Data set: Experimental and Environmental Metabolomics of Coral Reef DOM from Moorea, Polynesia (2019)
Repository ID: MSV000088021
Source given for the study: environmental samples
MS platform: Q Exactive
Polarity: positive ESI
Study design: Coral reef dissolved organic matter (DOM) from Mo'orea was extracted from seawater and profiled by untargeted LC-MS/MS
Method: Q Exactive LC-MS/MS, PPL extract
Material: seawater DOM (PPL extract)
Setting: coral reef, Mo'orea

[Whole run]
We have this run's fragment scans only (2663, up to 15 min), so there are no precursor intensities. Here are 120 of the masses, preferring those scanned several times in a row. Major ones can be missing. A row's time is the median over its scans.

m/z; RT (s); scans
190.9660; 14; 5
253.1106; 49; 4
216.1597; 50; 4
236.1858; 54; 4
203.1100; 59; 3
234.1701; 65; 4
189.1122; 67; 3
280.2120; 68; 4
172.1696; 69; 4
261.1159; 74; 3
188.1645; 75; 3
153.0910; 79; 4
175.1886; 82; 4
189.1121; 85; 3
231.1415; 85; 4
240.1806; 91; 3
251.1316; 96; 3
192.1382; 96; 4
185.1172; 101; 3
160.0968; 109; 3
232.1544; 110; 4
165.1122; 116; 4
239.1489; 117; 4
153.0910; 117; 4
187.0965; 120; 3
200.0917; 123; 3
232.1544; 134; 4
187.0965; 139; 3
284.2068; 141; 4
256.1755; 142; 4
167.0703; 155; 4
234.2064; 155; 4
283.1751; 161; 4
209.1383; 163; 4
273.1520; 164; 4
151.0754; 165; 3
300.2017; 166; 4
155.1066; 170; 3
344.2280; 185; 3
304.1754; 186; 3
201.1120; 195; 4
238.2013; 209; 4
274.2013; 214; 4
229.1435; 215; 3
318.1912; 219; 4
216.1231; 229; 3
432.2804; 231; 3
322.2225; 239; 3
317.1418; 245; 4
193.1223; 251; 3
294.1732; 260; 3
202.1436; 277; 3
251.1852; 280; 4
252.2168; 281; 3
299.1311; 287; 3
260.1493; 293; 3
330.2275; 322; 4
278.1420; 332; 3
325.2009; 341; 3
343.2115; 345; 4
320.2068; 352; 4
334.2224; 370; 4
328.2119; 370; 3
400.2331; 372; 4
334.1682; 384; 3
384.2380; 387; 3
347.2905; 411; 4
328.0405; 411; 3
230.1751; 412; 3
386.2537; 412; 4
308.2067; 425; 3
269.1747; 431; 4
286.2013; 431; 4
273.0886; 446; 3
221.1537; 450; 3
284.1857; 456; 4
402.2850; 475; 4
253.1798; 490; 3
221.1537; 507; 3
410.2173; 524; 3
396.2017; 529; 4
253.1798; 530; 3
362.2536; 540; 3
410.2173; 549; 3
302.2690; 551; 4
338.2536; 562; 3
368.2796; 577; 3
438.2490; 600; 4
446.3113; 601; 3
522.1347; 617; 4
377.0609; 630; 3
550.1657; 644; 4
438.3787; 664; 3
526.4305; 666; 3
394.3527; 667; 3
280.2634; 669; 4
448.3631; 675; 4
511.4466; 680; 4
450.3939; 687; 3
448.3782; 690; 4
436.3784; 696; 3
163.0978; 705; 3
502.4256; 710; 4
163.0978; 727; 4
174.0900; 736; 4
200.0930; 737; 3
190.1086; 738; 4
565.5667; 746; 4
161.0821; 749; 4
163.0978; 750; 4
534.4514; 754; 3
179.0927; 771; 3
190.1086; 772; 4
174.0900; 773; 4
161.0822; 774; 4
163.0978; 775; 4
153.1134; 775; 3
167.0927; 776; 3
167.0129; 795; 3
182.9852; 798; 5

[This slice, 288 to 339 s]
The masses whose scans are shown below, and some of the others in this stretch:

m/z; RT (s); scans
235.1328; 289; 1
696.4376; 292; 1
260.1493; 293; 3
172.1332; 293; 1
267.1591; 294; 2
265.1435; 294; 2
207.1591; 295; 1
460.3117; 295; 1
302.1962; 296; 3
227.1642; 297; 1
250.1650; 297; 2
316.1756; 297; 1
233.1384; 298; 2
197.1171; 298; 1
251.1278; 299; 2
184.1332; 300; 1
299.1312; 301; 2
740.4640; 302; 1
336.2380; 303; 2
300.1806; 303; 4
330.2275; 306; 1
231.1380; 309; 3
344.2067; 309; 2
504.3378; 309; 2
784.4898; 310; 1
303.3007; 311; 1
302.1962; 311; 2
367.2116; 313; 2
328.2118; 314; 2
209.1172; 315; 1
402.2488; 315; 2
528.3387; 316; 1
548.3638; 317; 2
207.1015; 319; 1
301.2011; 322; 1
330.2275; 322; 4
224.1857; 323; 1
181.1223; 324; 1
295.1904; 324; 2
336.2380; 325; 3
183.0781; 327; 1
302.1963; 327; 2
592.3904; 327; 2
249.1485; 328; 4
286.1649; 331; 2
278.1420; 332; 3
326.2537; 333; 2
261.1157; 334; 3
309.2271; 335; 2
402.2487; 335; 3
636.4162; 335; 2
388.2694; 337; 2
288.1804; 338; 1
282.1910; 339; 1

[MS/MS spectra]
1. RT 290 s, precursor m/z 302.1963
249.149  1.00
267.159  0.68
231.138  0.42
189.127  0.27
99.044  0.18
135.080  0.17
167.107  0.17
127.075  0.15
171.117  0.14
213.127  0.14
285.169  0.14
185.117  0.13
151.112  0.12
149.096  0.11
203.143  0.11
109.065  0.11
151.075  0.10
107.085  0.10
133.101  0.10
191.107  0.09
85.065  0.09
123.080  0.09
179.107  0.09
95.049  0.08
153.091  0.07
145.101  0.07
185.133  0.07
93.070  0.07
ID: C15H28NO5+; most likely C15H24O5 as [M+NH4]+. No structure assigned.
Assigned peaks: 285.169 C15H25O5+ (NH3 lost); 267.159 C15H23O4+ (H2O + NH3 lost); 249.149 C15H21O3+ (2 H2O + NH3 lost); 231.138 C15H19O2+; 213.127 C15H17O+; 203.143 C14H19O+; 191.107 C12H15O2+; 189.127 C13H17O+; 185.133 C14H17+; 185.117 C10H17O3+; 171.117 C13H15+; 167.107 C10H15O2+; 153.091 C9H13O2+; 151.112 C10H15O+; 151.075 C9H11O2+; 149.096 C10H13O+; 145.101 C11H13+; 135.080 C9H11O+; 127.075 C7H11O2+; 109.065 C7H9O+; 107.085 C8H11+; 99.044 C5H7O2+; 95.049 C6H7O+; 93.070 C7H9+; 85.065 C5H9O+

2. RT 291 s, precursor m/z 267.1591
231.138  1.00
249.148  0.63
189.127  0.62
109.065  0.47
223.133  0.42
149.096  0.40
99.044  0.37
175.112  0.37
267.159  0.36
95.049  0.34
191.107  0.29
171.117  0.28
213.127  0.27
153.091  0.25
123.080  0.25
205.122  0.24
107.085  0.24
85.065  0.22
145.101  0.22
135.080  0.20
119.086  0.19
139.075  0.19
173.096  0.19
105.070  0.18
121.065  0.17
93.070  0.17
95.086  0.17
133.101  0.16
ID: The ion is C15H23O4+.
Assigned peaks: 267.159 C15H23O4+ (precursor); 249.148 C15H21O3+ (H2O lost); 231.138 C15H19O2+ (2 H2O lost); 223.133 C13H19O3+ (C2H4O lost); 213.127 C15H17O+ (3 H2O lost); 205.122 C13H17O2+ (C2H6O2 lost); 191.107 C12H15O2+ (C3H8O2 lost); 189.127 C13H17O+ (C2H6O3 lost); 175.112 C12H15O+ (C3H8O3 lost); 173.096 C12H13O+; 171.117 C13H15+; 153.091 C9H13O2+; 149.096 C10H13O+; 145.101 C11H13+; 139.075 C8H11O2+; 135.080 C9H11O+; 121.065 C8H9O+; 119.086 C9H11+; 109.065 C7H9O+; 107.085 C8H11+; 105.070 C8H9+; 99.044 C5H7O2+; 95.086 C7H11+; 95.049 C6H7O+; 93.070 C7H9+; 85.065 C5H9O+

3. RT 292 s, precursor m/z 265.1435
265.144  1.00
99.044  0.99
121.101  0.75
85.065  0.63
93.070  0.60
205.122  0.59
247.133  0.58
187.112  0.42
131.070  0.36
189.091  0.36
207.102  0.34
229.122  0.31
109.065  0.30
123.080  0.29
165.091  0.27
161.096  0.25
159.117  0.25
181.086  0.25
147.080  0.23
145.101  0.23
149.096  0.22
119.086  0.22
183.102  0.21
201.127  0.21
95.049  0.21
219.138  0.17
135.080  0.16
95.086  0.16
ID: The ion is C15H21O4+.
Assigned peaks: 265.144 C15H21O4+ (precursor); 247.133 C15H19O3+ (H2O lost); 229.122 C15H17O2+ (2 H2O lost); 219.138 C14H19O2+ (CH2O2 lost); 207.102 C12H15O3+ (C3H6O lost); 205.122 C13H17O2+ (C2H4O2 lost); 201.127 C14H17O+ (CH2O2 + H2O lost); 189.091 C12H13O2+ (C3H8O2 lost); 187.112 C13H15O+ (C2H6O3 lost); 183.102 C10H15O3+ (C5H6O lost); 181.086 C10H13O3+ (C5H8O lost); 165.091 C10H13O2+; 161.096 C11H13O+; 159.117 C12H15+; 149.096 C10H13O+; 147.080 C10H11O+; 145.101 C11H13+; 135.080 C9H11O+; 131.070 C6H11O3+; 119.086 C9H11+; 109.065 C7H9O+; 99.044 C5H7O2+; 95.086 C7H11+; 95.049 C6H7O+; 93.070 C7H9+; 85.065 C5H9O+

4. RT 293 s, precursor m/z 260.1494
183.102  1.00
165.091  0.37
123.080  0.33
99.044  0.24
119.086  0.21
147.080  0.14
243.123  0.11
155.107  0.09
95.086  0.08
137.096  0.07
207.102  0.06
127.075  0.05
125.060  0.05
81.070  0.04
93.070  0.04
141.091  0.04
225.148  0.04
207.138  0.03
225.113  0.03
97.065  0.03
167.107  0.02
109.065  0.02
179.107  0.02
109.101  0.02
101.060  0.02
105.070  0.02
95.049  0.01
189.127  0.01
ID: The ion is C12H22NO5+.
Assigned peaks: 243.123 C12H19O5+ (NH3 lost); 207.102 C12H15O3+ (2 H2O + NH3 lost); 183.102 C10H15O3+ (C2H7NO2 lost); 165.091 C10H13O2+; 155.107 C9H15O2+; 147.080 C10H11O+; 137.096 C9H13O+; 127.075 C7H11O2+; 125.060 C7H9O2+; 119.086 C9H11+; 99.044 C5H7O2+; 95.086 C7H11+; 81.070 C6H9+

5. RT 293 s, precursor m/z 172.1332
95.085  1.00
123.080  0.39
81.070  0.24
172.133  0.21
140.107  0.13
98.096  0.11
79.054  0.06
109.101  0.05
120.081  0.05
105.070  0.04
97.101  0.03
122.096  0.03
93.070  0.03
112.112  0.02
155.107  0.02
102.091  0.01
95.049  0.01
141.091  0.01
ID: The ion is C9H18NO2+.
Assigned peaks: 172.133 C9H18NO2+ (precursor); 140.107 C8H14NO+ (CH4O lost); 120.081 C8H10N+; 109.101 C8H13+ (CH5NO2 lost); 98.096 C6H12N+ (C3H6O2 lost); 95.085 C7H11+ (C2H7NO2 lost); 81.070 C6H9+ (C3H9NO2 lost); 79.054 C6H7+

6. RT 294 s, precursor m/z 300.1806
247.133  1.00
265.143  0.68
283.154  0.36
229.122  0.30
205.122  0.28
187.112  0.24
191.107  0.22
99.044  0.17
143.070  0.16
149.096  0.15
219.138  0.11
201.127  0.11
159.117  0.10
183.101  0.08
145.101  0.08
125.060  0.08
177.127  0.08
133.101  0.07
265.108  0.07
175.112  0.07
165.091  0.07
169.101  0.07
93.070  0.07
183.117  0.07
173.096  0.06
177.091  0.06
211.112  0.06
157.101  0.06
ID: C15H26NO5+; most likely C15H22O5 as [M+NH4]+. No structure assigned.
Assigned peaks: 283.154 C15H23O5+ (NH3 lost); 265.143 C15H21O4+ (H2O + NH3 lost); 247.133 C15H19O3+ (2 H2O + NH3 lost); 229.122 C15H17O2+; 219.138 C14H19O2+; 211.112 C15H15O+; 205.122 C13H17O2+; 201.127 C14H17O+; 191.107 C12H15O2+; 187.112 C13H15O+; 183.117 C14H15+; 183.101 C10H15O3+; 177.127 C12H17O+; 175.112 C12H15O+; 173.096 C12H13O+; 169.101 C13H13+; 165.091 C10H13O2+; 159.117 C12H15+; 157.101 C12H13+; 149.096 C10H13O+; 145.101 C11H13+; 143.070 C7H11O3+; 125.060 C7H9O2+; 99.044 C5H7O2+; 93.070 C7H9+

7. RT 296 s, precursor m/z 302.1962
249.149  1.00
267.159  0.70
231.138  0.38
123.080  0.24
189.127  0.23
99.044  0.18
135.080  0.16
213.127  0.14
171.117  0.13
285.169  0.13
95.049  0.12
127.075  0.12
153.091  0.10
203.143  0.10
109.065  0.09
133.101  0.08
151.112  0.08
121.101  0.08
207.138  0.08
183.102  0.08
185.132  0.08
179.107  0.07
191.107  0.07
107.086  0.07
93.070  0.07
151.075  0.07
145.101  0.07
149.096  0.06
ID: The ion is C15H28NO5+.
Assigned peaks: 285.169 C15H25O5+ (NH3 lost); 267.159 C15H23O4+ (H2O + NH3 lost); 249.149 C15H21O3+ (2 H2O + NH3 lost); 231.138 C15H19O2+; 213.127 C15H17O+; 207.138 C13H19O2+; 203.143 C14H19O+; 191.107 C12H15O2+; 189.127 C13H17O+; 185.132 C14H17+; 183.102 C10H15O3+; 171.117 C13H15+; 153.091 C9H13O2+; 151.112 C10H15O+; 151.075 C9H11O2+; 149.096 C10H13O+; 145.101 C11H13+; 135.080 C9H11O+; 127.075 C7H11O2+; 109.065 C7H9O+; 107.086 C8H11+; 99.044 C5H7O2+; 95.049 C6H7O+; 93.070 C7H9+

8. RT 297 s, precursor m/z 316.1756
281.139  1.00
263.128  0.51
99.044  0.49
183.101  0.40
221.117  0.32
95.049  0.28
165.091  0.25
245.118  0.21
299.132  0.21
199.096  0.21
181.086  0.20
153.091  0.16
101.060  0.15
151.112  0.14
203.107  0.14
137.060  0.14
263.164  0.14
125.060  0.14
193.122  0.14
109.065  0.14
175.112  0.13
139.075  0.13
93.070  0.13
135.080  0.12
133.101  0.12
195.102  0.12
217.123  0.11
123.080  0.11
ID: The ion is C15H26NO6+.
Assigned peaks: 281.139 C15H21O5+ (H2O + NH3 lost); 263.128 C15H19O4+ (2 H2O + NH3 lost); 245.118 C15H17O3+; 221.117 C13H17O3+; 217.123 C14H17O2+; 203.107 C13H15O2+; 199.096 C10H15O4+; 195.102 C11H15O3+; 193.122 C12H17O2+; 183.101 C10H15O3+; 181.086 C10H13O3+; 175.112 C12H15O+; 165.091 C10H13O2+; 153.091 C9H13O2+; 151.112 C10H15O+; 139.075 C8H11O2+; 137.060 C8H9O2+; 135.080 C9H11O+; 125.060 C7H9O2+; 109.065 C7H9O+; 101.060 C5H9O2+; 99.044 C5H7O2+; 95.049 C6H7O+; 93.070 C7H9+

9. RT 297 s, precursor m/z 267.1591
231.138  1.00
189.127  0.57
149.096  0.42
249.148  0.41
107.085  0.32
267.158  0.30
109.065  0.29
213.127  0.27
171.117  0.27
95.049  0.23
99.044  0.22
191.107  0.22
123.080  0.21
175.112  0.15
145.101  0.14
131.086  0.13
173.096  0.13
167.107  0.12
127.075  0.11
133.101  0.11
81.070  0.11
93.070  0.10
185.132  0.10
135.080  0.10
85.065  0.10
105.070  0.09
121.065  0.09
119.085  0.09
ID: The ion is C15H23O4+.
Assigned peaks: 267.158 C15H23O4+ (precursor); 249.148 C15H21O3+ (H2O lost); 231.138 C15H19O2+ (2 H2O lost); 213.127 C15H17O+ (3 H2O lost); 191.107 C12H15O2+ (C3H8O2 lost); 189.127 C13H17O+ (C2H6O3 lost); 185.132 C14H17+; 175.112 C12H15O+ (C3H8O3 lost); 173.096 C12H13O+; 171.117 C13H15+; 167.107 C10H15O2+; 149.096 C10H13O+; 145.101 C11H13+; 135.080 C9H11O+; 131.086 C10H11+; 127.075 C7H11O2+; 121.065 C8H9O+; 119.085 C9H11+; 109.065 C7H9O+; 107.085 C8H11+; 105.070 C8H9+; 99.044 C5H7O2+; 95.049 C6H7O+; 93.070 C7H9+; 85.065 C5H9O+; 81.070 C6H9+

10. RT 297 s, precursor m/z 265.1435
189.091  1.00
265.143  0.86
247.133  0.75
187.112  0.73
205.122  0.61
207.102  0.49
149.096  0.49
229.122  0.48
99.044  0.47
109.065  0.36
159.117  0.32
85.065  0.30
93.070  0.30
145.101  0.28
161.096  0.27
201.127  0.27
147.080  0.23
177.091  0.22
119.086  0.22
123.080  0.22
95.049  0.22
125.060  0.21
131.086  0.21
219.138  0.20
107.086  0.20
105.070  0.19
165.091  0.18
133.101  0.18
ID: The ion is C15H21O4+.
Assigned peaks: 265.143 C15H21O4+ (precursor); 247.133 C15H19O3+ (H2O lost); 229.122 C15H17O2+ (2 H2O lost); 219.138 C14H19O2+ (CH2O2 lost); 207.102 C12H15O3+ (C3H6O lost); 205.122 C13H17O2+ (C2H4O2 lost); 201.127 C14H17O+ (CH2O2 + H2O lost); 189.091 C12H13O2+ (C3H8O2 lost); 187.112 C13H15O+ (C2H6O3 lost); 177.091 C11H13O2+ (C4H8O2 lost); 165.091 C10H13O2+; 161.096 C11H13O+; 159.117 C12H15+; 149.096 C10H13O+; 147.080 C10H11O+; 145.101 C11H13+; 131.086 C10H11+; 125.060 C7H9O2+; 119.086 C9H11+; 109.065 C7H9O+; 107.086 C8H11+; 105.070 C8H9+; 99.044 C5H7O2+; 95.049 C6H7O+; 93.070 C7H9+; 85.065 C5H9O+

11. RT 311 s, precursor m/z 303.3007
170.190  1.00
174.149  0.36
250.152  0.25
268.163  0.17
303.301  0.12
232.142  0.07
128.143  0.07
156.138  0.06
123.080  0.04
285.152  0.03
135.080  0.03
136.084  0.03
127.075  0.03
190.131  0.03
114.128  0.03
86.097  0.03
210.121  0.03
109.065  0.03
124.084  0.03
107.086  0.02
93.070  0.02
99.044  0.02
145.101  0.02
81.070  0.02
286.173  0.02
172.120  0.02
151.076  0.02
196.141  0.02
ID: C17H39N2O2+; most likely C17H38N2O2 as [M+H]+. No structure assigned. Likely class: Organonitrogen compounds.
Candidates for C17H38N2O2 [M+H]+, with the chance of each: CCCCN(CCCC)CC(C)N(CC(C)O)CC(C)O: 0.11; CCCCN(CCCC)C(C)CN(CC(C)O)CC(C)O: 0.03; CCCCN(CCCC)C(CC)N(CC(C)O)CC(C)O (in silico): 0.03; CCCCN(CCCC)CCCN(CC(C)O)CC(C)O: 0.03; something else: 0.80
Assigned peaks: 303.301 C17H39N2O2+ (precursor); 174.149 C9H20NO2+; 170.190 C11H24N+; 156.138 C9H18NO+; 128.143 C8H18N+

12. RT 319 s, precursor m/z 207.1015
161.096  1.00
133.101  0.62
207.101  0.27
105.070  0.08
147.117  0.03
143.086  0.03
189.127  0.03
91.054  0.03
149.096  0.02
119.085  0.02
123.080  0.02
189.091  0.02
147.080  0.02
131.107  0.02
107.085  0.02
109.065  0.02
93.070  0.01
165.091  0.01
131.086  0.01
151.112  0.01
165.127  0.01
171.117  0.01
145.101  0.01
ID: The ion is C12H15O3+.
Assigned peaks: 207.101 C12H15O3+ (precursor); 161.096 C11H13O+ (CH2O2 lost); 105.070 C8H9+

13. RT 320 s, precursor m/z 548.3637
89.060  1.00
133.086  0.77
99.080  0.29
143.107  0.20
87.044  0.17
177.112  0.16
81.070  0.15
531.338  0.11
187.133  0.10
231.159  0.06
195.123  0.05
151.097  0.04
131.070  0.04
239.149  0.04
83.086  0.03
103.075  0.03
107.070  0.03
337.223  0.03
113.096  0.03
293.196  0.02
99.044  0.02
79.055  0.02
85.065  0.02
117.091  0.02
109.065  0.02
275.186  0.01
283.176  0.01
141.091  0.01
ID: C24H54NO12+; most likely C24H50O12 as [M+NH4]+. No structure assigned. Likely class: Organooxygen compounds.
Assigned peaks: 531.338 C24H51O12+ (NH3 lost); 231.159 C12H23O4+; 195.123 C8H19O5+; 187.133 C10H19O3+; 177.112 C8H17O4+; 151.097 C6H15O4+; 143.107 C8H15O2+; 131.070 C6H11O3+; 99.080 C6H11O+; 89.060 C4H9O2+; 87.044 C4H7O2+; 81.070 C6H9+

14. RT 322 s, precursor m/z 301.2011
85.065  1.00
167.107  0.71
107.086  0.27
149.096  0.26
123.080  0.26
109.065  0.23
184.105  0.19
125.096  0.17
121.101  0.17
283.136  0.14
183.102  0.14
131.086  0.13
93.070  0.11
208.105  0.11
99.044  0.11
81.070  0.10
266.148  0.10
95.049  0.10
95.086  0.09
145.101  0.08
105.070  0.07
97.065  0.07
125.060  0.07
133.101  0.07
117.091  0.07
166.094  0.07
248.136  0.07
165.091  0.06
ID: The ion is C16H29O5+. Another ion of the same compound would help confirm this.
Assigned peaks: 183.102 C10H15O3+; 167.107 C10H15O2+; 165.091 C10H13O2+; 149.096 C10H13O+; 145.101 C11H13+; 131.086 C10H11+; 125.096 C8H13O+; 125.060 C7H9O2+; 117.091 C6H13O2+; 109.065 C7H9O+; 107.086 C8H11+; 105.070 C8H9+; 99.044 C5H7O2+; 97.065 C6H9O+; 95.086 C7H11+; 95.049 C6H7O+; 93.070 C7H9+; 85.065 C5H9O+; 81.070 C6H9+

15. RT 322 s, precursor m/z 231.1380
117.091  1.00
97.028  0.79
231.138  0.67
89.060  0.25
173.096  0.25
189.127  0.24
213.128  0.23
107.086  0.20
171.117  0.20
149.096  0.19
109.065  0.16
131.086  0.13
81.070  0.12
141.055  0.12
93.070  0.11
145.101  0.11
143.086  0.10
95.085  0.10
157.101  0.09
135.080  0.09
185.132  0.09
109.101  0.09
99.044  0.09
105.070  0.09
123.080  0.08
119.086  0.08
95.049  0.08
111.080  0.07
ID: The ion is C15H19O2+.
Assigned peaks: 231.138 C15H19O2+ (precursor); 213.128 C15H17O+ (H2O lost); 189.127 C13H17O+ (C2H2O lost); 185.132 C14H17+ (CH2O2 lost); 173.096 C12H13O+ (C3H6O lost); 171.117 C13H15+ (C2H4O2 lost); 157.101 C12H13+ (C3H6O2 lost); 149.096 C10H13O+ (C5H6O lost); 145.101 C11H13+ (C4H6O2 lost); 143.086 C11H11+ (C4H8O2 lost); 135.080 C9H11O+ (C6H8O lost); 131.086 C10H11+; 119.086 C9H11+; 117.091 C6H13O2+; 111.080 C7H11O+; 109.101 C8H13+; 109.065 C7H9O+; 107.086 C8H11+; 105.070 C8H9+; 99.044 C5H7O2+; 97.028 C5H5O2+; 95.085 C7H11+; 95.049 C6H7O+; 93.070 C7H9+; 81.070 C6H9+

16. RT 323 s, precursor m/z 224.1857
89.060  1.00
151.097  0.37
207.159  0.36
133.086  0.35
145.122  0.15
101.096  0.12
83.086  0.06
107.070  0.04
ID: Best structure, with high confidence: Triethylene glycol monobutyl ether, CCCCOCCOCCOCCO (C10H22O4, [M+NH4]+). Likely class: Organooxygen compounds.
Candidates for C10H22O4 [M+NH4]+, with the chance of each: Triethylene glycol monobutyl ether, CCCCOCCOCCOCCO: 0.96; something else: 0.04
Assigned peaks: 207.159 C10H23O4+ (NH3 lost); 151.097 C6H15O4+ (*OCCOCCOCCO); 145.122 C8H17O2+ (*CCOCCOCCCC); 101.096 C6H13O+ (*CCOCCCC); 89.060 C4H9O2+ (*CCOCCO); 83.086 C6H11+

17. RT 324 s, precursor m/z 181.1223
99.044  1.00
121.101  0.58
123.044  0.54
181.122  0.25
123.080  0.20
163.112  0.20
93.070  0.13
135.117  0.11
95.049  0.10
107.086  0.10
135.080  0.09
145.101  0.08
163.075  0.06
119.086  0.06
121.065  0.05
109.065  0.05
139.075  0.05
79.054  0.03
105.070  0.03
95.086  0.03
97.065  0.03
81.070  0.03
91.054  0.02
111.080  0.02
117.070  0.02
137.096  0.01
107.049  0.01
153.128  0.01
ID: The ion is C11H17O2+.
Assigned peaks: 181.122 C11H17O2+ (precursor); 163.112 C11H15O+ (H2O lost); 145.101 C11H13+ (2 H2O lost); 139.075 C8H11O2+ (C3H6 lost); 135.117 C10H15+ (CH2O2 lost); 135.080 C9H11O+ (C2H6O lost); 123.044 C7H7O2+ (C4H10 lost); 121.065 C8H9O+ (C3H8O lost); 119.086 C9H11+ (C2H6O2 lost); 109.065 C7H9O+ (C4H8O lost); 107.086 C8H11+ (C3H6O2 lost); 99.044 C5H7O2+ (C6H10 lost); 95.049 C6H7O+ (C5H10O lost); 93.070 C7H9+ (C4H8O2 lost)

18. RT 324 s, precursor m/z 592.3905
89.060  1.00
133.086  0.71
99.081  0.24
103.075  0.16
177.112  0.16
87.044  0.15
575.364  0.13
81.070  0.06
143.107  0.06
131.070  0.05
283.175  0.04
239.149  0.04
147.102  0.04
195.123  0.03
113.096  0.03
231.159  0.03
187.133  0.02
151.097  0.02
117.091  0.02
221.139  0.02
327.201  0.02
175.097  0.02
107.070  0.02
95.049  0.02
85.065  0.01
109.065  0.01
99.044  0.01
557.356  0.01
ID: C26H58NO13+; most likely C26H54O13 as [M+NH4]+. No structure assigned. Likely class: Organooxygen compounds.
Assigned peaks: 575.364 C26H55O13+ (NH3 lost); 283.175 C12H27O7+; 239.149 C10H23O6+; 177.112 C8H17O4+; 147.102 C7H15O3+; 143.107 C8H15O2+; 131.070 C6H11O3+; 103.075 C5H11O2+; 99.081 C6H11O+; 89.060 C4H9O2+; 87.044 C4H7O2+; 81.070 C6H9+

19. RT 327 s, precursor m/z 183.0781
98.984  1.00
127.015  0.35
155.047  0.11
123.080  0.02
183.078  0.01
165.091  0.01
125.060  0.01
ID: Best structure, with high confidence: Triethyl phosphate, CCOP(=O)(OCC)OCC (C6H15O4P, [M+H]+).
Candidates for C6H15O4P [M+H]+, with the chance of each: Triethyl phosphate, CCOP(=O)(OCC)OCC: 0.98; something else: 0.02
Assigned peaks: 183.078 C6H16O4P+ (precursor); 155.047 C4H12O4P+ (C2H4 lost); 127.015 C2H8O4P+ (C4H8 lost); 98.984 H4O4P+ (C6H12 lost)

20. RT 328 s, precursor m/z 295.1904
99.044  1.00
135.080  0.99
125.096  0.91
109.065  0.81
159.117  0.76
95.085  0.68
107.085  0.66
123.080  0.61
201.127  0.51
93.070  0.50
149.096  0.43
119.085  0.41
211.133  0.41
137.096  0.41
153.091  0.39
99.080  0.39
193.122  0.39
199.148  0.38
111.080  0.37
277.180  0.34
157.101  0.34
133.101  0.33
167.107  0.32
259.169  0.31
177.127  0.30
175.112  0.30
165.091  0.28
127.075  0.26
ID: The ion is C17H27O4+.
Assigned peaks: 277.180 C17H25O3+ (H2O lost); 259.169 C17H23O2+ (2 H2O lost); 211.133 C12H19O3+ (C5H8O lost); 201.127 C14H17O+; 199.148 C15H19+; 193.122 C12H17O2+; 177.127 C12H17O+; 175.112 C12H15O+; 167.107 C10H15O2+; 165.091 C10H13O2+; 159.117 C12H15+; 157.101 C12H13+; 153.091 C9H13O2+; 149.096 C10H13O+; 137.096 C9H13O+; 135.080 C9H11O+; 127.075 C7H11O2+; 125.096 C8H13O+; 119.085 C9H11+; 111.080 C7H11O+; 109.065 C7H9O+; 107.085 C8H11+; 99.080 C6H11O+; 99.044 C5H7O2+; 95.085 C7H11+; 93.070 C7H9+

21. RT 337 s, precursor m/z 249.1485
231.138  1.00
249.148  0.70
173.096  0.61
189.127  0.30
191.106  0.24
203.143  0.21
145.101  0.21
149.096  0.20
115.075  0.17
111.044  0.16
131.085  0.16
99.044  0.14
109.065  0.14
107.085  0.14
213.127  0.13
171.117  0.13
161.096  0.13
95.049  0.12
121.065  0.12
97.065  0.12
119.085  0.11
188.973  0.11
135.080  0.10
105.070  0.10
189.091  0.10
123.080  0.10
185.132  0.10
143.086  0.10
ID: The ion is C15H21O3+. Likely class: Prenol lipids.
Assigned peaks: 249.148 C15H21O3+ (precursor); 231.138 C15H19O2+ (H2O lost); 213.127 C15H17O+ (2 H2O lost); 203.143 C14H19O+ (CH2O2 lost); 191.106 C12H15O2+ (C3H6O lost); 189.127 C13H17O+ (C2H4O2 lost); 189.091 C12H13O2+ (C3H8O lost); 185.132 C14H17+ (CH2O2 + H2O lost); 173.096 C12H13O+ (C3H8O2 lost); 171.117 C13H15+ (C2H6O3 lost); 161.096 C11H13O+ (C4H8O2 lost); 149.096 C10H13O+; 145.101 C11H13+; 143.086 C11H11+; 135.080 C9H11O+; 131.085 C10H11+; 121.065 C8H9O+; 119.085 C9H11+; 115.075 C6H11O2+; 111.044 C6H7O2+; 109.065 C7H9O+; 107.085 C8H11+; 105.070 C8H9+; 99.044 C5H7O2+; 97.065 C6H9O+; 95.049 C6H7O+

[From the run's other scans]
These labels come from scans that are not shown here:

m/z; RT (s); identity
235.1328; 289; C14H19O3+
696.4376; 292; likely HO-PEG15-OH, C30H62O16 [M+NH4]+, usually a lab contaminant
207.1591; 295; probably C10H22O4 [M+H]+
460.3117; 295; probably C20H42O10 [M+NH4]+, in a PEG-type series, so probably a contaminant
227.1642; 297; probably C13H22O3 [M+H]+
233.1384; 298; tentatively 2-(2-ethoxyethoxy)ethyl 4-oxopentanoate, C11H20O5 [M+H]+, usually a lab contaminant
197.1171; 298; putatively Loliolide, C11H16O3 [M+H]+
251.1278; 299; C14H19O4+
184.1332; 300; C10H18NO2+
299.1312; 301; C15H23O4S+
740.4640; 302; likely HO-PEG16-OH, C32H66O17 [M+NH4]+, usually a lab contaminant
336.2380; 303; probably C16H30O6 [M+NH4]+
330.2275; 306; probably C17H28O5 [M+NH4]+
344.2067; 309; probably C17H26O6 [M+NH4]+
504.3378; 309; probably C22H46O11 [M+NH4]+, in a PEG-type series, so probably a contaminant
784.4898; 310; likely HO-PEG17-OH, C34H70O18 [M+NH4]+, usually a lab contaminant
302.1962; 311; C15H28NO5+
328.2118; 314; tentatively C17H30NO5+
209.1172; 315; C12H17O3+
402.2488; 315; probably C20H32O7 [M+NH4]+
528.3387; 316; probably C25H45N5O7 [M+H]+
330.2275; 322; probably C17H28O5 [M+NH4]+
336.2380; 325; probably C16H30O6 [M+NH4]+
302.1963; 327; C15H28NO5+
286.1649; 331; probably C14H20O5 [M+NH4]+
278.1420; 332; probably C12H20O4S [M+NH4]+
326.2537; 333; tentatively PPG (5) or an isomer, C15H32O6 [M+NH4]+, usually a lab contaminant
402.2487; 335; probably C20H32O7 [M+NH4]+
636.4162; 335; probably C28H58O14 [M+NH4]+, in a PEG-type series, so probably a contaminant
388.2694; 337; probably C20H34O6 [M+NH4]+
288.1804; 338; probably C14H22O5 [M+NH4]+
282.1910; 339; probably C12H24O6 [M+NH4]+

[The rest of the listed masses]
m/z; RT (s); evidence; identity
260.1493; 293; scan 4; C12H22NO5+
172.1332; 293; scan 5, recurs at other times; C9H18NO2+ (perhaps background, or a peak's tail)
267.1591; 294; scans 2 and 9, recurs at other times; C15H23O4+ (perhaps background, or a peak's tail)
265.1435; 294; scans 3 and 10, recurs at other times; C15H21O4+ (perhaps background, or a peak's tail)
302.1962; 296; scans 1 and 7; probably C15H24O5 [M+NH4]+
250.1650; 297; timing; probably [M+NH4]+ of the molecule that gives 233.1384 (tentatively 2-(2-ethoxyethoxy)ethyl 4-oxopentanoate), usually a lab contaminant
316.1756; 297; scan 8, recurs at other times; C15H26NO6+ (perhaps background, or a peak's tail)
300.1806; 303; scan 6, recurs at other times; probably C15H22O5 [M+NH4]+ (perhaps background, or a peak's tail)
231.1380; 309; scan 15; C15H19O2+
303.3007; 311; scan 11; probably C17H38N2O2 [M+H]+
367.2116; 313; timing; probably [M+H-H2O]+ of the molecule that gives 402.2488 (C20H32O7)
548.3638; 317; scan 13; probably C24H50O12 [M+NH4]+, in a PEG-type series, so probably a contaminant
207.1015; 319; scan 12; C12H15O3+
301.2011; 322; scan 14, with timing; probably [M+H-H2O]+ of the molecule that gives 336.2380 (C16H30O6)
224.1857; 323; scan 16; Triethylene glycol monobutyl ether, C10H22O4 [M+NH4]+, usually a lab contaminant
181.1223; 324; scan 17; C11H17O2+
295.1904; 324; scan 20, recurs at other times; C17H27O4+ (perhaps background, or a peak's tail)
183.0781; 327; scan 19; Triethyl phosphate, C6H15O4P [M+H]+, usually a lab contaminant
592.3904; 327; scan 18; probably C26H54O13 [M+NH4]+, in a PEG-type series, so probably a contaminant
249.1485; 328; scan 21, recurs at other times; C15H21O3+ (perhaps background, or a peak's tail)
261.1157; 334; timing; probably [M+H]+ of the molecule that gives 278.1420 (C12H20O4S)
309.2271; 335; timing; probably [M+H]+ of the molecule that gives 326.2537 (tentatively PPG (5) or an isomer), usually a lab contaminant

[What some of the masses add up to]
- At 298 s, 2 masses probably come from one molecule, tentatively 2-(2-ethoxyethoxy)ethyl 4-oxopentanoate (C11H20O5), usually a lab contaminant: 233.1384 [M+H]+ and 250.1650 [M+NH4]+.
- At 315 s, 2 masses probably come from one molecule, C20H32O7: 402.2488 [M+NH4]+ and 367.2116 [M+H-H2O]+.
- At 325 s, 2 masses probably come from one molecule, C16H30O6: 336.2380 [M+NH4]+ and 301.2011 [M+H-H2O]+.
- At 332 s, 2 masses probably come from one molecule, C12H20O4S: 278.1420 [M+NH4]+ and 261.1157 [M+H]+.
- At 333 s, 2 masses probably come from one molecule, tentatively PPG (5) or an isomer (C15H32O6), usually a lab contaminant: 326.2537 [M+NH4]+ and 309.2271 [M+H]+.